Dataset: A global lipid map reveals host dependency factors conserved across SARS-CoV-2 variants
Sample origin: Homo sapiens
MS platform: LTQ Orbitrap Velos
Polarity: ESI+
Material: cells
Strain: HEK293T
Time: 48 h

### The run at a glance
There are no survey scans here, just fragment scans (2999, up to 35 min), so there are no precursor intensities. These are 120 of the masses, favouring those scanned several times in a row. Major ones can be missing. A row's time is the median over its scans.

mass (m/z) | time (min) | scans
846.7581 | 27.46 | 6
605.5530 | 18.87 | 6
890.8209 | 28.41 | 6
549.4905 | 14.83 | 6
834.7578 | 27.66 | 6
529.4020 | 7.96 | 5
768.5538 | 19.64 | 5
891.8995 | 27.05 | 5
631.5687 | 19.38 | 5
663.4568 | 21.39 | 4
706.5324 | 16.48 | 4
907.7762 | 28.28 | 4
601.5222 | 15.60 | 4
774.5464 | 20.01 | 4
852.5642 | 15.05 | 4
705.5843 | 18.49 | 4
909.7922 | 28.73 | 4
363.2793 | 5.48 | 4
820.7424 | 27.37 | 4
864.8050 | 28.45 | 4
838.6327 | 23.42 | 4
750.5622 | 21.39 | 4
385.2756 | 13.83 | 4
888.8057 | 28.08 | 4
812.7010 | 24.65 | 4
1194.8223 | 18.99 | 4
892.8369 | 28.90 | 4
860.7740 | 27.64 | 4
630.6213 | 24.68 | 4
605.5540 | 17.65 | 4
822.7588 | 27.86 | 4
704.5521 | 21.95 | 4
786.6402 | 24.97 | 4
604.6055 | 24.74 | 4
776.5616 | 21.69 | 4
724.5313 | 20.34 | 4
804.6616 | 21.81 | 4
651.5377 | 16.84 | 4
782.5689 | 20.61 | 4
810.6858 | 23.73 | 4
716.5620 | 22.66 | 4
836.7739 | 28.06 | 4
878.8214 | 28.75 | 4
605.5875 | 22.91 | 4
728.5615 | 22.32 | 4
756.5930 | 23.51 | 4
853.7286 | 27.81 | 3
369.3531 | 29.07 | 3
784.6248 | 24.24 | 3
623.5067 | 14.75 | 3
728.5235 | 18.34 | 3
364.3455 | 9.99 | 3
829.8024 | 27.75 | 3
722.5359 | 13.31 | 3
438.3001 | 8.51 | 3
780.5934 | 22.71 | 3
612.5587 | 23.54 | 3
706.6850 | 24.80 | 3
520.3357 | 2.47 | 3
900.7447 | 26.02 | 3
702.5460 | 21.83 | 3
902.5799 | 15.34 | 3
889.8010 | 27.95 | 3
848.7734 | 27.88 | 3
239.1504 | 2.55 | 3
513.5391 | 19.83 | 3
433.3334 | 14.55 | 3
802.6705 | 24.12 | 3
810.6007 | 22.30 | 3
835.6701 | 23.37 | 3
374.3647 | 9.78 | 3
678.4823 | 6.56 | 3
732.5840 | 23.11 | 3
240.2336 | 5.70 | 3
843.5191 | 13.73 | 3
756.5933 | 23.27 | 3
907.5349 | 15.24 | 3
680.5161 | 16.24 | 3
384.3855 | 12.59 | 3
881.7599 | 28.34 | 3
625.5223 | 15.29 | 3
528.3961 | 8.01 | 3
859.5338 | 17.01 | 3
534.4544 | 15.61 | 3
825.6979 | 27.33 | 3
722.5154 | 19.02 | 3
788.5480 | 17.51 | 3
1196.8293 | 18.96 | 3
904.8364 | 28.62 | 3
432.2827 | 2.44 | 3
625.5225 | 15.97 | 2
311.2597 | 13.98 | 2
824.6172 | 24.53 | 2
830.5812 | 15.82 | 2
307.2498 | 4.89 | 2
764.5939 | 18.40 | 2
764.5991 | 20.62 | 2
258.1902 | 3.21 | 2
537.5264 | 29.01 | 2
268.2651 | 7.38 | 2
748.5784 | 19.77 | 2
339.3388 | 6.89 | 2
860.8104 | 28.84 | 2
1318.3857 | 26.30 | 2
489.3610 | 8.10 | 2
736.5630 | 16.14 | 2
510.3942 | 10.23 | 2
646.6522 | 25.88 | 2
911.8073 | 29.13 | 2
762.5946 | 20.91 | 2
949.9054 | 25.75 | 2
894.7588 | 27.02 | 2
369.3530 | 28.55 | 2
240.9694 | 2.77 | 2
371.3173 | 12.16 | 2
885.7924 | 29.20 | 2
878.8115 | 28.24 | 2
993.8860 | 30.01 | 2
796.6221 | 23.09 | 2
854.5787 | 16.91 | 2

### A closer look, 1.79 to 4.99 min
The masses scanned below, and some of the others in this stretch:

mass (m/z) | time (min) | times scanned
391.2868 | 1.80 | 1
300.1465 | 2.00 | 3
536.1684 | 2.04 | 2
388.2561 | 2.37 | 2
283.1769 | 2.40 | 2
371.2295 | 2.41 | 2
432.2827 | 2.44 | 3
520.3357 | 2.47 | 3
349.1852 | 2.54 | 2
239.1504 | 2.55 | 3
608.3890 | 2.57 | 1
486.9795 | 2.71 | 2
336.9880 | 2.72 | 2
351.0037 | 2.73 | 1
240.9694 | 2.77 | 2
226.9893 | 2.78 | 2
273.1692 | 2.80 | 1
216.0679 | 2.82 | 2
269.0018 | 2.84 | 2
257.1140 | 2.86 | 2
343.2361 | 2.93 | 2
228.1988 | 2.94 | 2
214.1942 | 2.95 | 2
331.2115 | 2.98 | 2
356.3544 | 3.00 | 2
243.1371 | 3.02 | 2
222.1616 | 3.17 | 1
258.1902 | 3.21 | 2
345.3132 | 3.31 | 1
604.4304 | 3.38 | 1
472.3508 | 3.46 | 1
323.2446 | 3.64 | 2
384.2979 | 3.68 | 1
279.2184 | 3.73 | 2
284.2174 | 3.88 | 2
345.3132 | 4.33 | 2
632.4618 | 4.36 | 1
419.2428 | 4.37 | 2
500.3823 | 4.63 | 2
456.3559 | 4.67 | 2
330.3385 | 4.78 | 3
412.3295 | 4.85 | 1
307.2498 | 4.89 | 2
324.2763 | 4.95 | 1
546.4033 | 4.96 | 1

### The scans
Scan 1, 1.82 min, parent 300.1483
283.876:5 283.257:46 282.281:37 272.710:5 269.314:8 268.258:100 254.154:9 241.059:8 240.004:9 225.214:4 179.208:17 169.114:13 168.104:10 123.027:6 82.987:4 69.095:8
Ion formula probably C14H23ClN3O2+. A better scan would help confirm this. Much of the strong signal is not assigned to this ion.

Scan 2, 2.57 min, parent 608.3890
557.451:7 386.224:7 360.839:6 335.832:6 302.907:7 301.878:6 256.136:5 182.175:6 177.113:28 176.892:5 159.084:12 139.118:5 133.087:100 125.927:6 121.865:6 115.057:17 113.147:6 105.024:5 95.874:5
[M+NH4]+ of C26H54O14, probably HO-PEG13-OH, OCCOCCOCCOCCOCCOCCOCCOCCOCCOCCOCCOCCOCCO. Likely class: Organooxygen compounds.
Candidates for C26H54O14 [M+NH4]+, with the chance of each:
HO-PEG13-OH, OCCOCCOCCOCCOCCOCCOCCOCCOCCOCCOCCOCCOCCO (78%)
something else (22%)
Fragment ions:
177.113 C8H17O4+ (*CCOCCOCCOCCO)
133.087 C6H13O3+ (*CCOCCOCCO)

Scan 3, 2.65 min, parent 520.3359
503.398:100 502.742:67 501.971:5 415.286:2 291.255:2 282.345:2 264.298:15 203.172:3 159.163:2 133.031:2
Ion formula probably C22H50NO12+. A better scan would help confirm this. Much of the strong signal is not assigned to this ion.

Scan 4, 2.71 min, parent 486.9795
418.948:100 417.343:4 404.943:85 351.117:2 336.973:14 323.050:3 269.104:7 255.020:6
Probably not a sample metabolite as such: salt cluster ion, C10H12O10F3Na6+. A better scan would help confirm this.

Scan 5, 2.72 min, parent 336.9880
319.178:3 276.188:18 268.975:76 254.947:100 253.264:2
Likely inorganic or metal-containing ion. A better scan would help confirm this.

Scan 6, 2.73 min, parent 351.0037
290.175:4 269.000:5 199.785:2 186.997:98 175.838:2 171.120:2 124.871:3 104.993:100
Probably not a sample metabolite as such: salt cluster ion, C8H12O8Na5+.

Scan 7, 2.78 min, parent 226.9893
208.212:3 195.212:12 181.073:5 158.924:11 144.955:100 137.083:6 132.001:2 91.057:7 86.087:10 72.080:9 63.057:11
Likely inorganic or metal-containing ion. A better scan would help confirm this.

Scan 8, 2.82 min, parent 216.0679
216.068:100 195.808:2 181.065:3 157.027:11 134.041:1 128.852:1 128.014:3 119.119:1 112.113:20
Likely formula C7H15NO3S ([M+Na]+, ion C7H15NNaO3S+). A better scan would help confirm this.
Fragment ions:
216.068 precursor
128.014 C3H7NNaOS+
112.113 C7H14N+

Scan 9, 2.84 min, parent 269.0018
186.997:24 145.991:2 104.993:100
Probably not a sample metabolite as such: salt cluster ion, C6H9O6Na4+.

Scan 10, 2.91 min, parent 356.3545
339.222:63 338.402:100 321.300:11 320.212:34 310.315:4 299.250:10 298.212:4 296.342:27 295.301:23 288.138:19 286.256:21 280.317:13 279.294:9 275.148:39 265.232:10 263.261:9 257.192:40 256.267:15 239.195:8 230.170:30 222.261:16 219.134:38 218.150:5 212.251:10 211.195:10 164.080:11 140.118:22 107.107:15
Ion formula probably C22H46NO2+. Much of the strong signal is not assigned to this ion.

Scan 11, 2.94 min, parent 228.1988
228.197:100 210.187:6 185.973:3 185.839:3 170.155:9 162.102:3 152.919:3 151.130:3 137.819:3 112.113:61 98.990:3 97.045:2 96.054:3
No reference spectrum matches. Formula: undetermined. Losses from the precursor: H2O to 210.187. Fragments with one fitting formula: 170.155 C10H20NO+.

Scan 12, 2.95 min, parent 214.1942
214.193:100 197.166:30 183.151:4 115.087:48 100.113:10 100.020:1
Likely formula C11H23N3O ([M+H]+, ion C11H24N3O+).
Candidates for C11H23N3O [M+H]+, with the chance of each:
NC(=O)NCCCCNC1CCCCC1 (in silico) (7%)
N'-hydroxy-4-(4-methylpiperidin-1-yl)pentanimidamide, CC1CCN(C(C)CCC(N)=NO)CC1 (4%)
something else (89%)
Fragment ions:
214.193 precursor
197.166 C11H21N2O+
183.151 C10H19N2O+
115.087 C5H11N2O+
100.113 C6H14N+

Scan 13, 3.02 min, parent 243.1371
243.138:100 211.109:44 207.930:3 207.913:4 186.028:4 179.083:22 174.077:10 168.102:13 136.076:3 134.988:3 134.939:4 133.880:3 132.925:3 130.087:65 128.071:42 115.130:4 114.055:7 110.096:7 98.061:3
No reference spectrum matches. Formula: undetermined. Fragments with one fitting formula: 110.096 C7H12N+.

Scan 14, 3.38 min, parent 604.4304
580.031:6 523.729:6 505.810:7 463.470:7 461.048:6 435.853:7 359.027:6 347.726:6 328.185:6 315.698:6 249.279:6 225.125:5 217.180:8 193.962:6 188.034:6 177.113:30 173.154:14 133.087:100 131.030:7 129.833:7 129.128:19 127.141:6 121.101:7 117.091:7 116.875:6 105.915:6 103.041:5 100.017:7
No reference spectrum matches. Formula: undetermined. Fragments with one fitting formula: 133.087 C6H13O3+, 129.128 C8H17O+, 121.101 C9H13+. Often a marker: 133.087 (polyethylene glycol unit); isomers are possible.

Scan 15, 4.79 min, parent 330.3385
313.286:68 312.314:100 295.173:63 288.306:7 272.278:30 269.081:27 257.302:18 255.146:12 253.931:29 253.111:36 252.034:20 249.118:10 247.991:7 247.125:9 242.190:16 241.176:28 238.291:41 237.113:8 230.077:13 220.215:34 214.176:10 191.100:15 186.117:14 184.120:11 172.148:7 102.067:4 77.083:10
Ion formula probably C20H44NO2+. Much of the strong signal is not assigned to this ion.

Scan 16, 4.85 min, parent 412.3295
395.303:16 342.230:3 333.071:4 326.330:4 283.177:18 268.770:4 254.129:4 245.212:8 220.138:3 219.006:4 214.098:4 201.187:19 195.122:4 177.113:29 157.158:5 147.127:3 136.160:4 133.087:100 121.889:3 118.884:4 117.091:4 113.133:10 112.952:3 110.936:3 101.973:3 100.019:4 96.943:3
[M+NH4]+ of C20H42O7; best candidate, uncertain: CCCCCCCCOCCOCCOCCOCCOCCOCCO. Likely class: Organooxygen compounds.
Candidates for C20H42O7 [M+NH4]+, with the chance of each:
CCCCCCCCOCCOCCOCCOCCOCCOCCO (53%)
something else (47%)
Fragment ions:
395.303 C20H43O7+
283.177 C12H27O7+
201.187 C12H25O2+
177.113 C8H17O4+
133.087 C6H13O3+
113.133 C8H17+

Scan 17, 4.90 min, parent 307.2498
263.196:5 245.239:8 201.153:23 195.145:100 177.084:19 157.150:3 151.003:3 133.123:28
Ion formula C16H35O5+; adduct and structure open. A better scan would help confirm this. Much of the strong signal is not assigned to this ion.

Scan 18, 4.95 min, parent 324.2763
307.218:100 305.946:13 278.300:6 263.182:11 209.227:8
Ion formula probably C16H38NO5+. This ion alone may not settle the call. Much of the strong signal is not assigned to this ion.

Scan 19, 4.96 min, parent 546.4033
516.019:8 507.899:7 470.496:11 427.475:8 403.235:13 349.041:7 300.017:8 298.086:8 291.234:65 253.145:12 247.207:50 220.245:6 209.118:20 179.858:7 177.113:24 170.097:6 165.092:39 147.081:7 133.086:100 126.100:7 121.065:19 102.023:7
[M+NH4]+ of C29H52O8; a weak lead is CCCCCCCCCc1ccc(OCCOCCOCCOCCOCCOCCOCCO)cc1 or something close to it.
Candidates for C29H52O8 [M+NH4]+, with the chance of each:
CCCCCCCCCc1ccc(OCCOCCOCCOCCOCCOCCOCCO)cc1 (21%)
CCCCCCC(C)(C)c1ccc(OCCOCCOCCOCCOCCOCCOCCO)cc1 (17%)
something else (62%)
Fragment ions:
403.235 C20H35O8+
291.234 C19H31O2+
253.145 C14H21O4+
247.207 C17H27O+
209.118 C12H17O3+
170.097 C12H12N+
165.092 C10H13O2+
147.081 C10H11O+
121.065 C8H9O+

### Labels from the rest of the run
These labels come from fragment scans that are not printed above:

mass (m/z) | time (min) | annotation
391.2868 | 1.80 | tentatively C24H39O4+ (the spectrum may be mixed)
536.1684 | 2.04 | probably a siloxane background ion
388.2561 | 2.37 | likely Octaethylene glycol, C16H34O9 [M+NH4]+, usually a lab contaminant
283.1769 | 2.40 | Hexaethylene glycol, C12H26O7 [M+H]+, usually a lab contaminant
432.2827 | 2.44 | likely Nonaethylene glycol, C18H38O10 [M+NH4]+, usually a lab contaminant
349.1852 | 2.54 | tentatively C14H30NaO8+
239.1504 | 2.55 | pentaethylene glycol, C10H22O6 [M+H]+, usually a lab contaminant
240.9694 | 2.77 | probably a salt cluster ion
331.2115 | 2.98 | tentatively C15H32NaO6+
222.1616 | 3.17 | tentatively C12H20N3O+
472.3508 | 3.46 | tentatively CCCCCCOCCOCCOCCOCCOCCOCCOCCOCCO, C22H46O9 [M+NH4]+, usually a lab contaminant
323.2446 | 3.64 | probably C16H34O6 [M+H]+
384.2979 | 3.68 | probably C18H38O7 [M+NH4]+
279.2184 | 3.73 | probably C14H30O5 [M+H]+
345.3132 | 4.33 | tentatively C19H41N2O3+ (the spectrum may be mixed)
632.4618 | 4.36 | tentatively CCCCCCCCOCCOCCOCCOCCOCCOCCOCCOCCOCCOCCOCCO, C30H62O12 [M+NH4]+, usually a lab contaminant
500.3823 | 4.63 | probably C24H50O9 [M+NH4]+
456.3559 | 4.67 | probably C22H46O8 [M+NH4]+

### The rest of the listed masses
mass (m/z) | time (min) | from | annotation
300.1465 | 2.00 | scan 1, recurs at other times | tentatively C14H23ClN3O2+ (the spectrum may be mixed) (perhaps background, or a peak's tail)
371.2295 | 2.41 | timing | probably [M+H]+ of the molecule that gives 388.2561 (likely Octaethylene glycol), usually a lab contaminant
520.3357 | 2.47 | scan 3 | tentatively C22H50NO12+ (the spectrum may be mixed), in a PEG-type series, so probably a contaminant
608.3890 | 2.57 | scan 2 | likely HO-PEG13-OH, C26H54O14 [M+NH4]+, usually a lab contaminant
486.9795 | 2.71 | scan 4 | probably a salt cluster ion
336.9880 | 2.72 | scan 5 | probably an inorganic or metal-containing ion
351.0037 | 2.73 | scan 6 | probably a salt cluster ion
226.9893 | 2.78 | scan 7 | probably an inorganic or metal-containing ion
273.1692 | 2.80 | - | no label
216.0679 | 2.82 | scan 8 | probably C7H15NO3S [M+Na]+
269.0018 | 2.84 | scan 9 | probably a salt cluster ion
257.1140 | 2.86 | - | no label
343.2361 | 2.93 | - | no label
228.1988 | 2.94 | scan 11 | no label
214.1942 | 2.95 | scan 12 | probably C11H23N3O [M+H]+
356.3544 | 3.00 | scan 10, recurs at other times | tentatively C22H46NO2+ (the spectrum may be mixed) (perhaps background, or a peak's tail)
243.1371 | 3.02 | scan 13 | no label
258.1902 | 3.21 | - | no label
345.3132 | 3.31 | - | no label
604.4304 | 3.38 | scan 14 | no label
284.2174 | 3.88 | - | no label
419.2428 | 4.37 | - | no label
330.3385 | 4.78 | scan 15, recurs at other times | tentatively C20H44NO2+ (the spectrum may be mixed) (perhaps background, or a peak's tail)
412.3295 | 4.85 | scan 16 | tentatively CCCCCCCCOCCOCCOCCOCCOCCOCCO, C20H42O7 [M+NH4]+, usually a lab contaminant
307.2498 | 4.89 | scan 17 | probably C16H35O5+ (the spectrum may be mixed)
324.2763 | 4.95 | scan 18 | tentatively C16H38NO5+ (the spectrum may be mixed)
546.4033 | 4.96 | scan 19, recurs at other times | tentatively CCCCCCCCCc1ccc(OCCOCCOCCOCCOCCOCCOCCO)cc1 or an isomer, C29H52O8 [M+NH4]+, usually a lab contaminant (perhaps background, or a peak's tail)

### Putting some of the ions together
- At 2.37 min, 2 masses probably come from one molecule, likely Octaethylene glycol (C16H34O9), usually a lab contaminant: 388.2561 [M+NH4]+ and 371.2295 [M+H]+.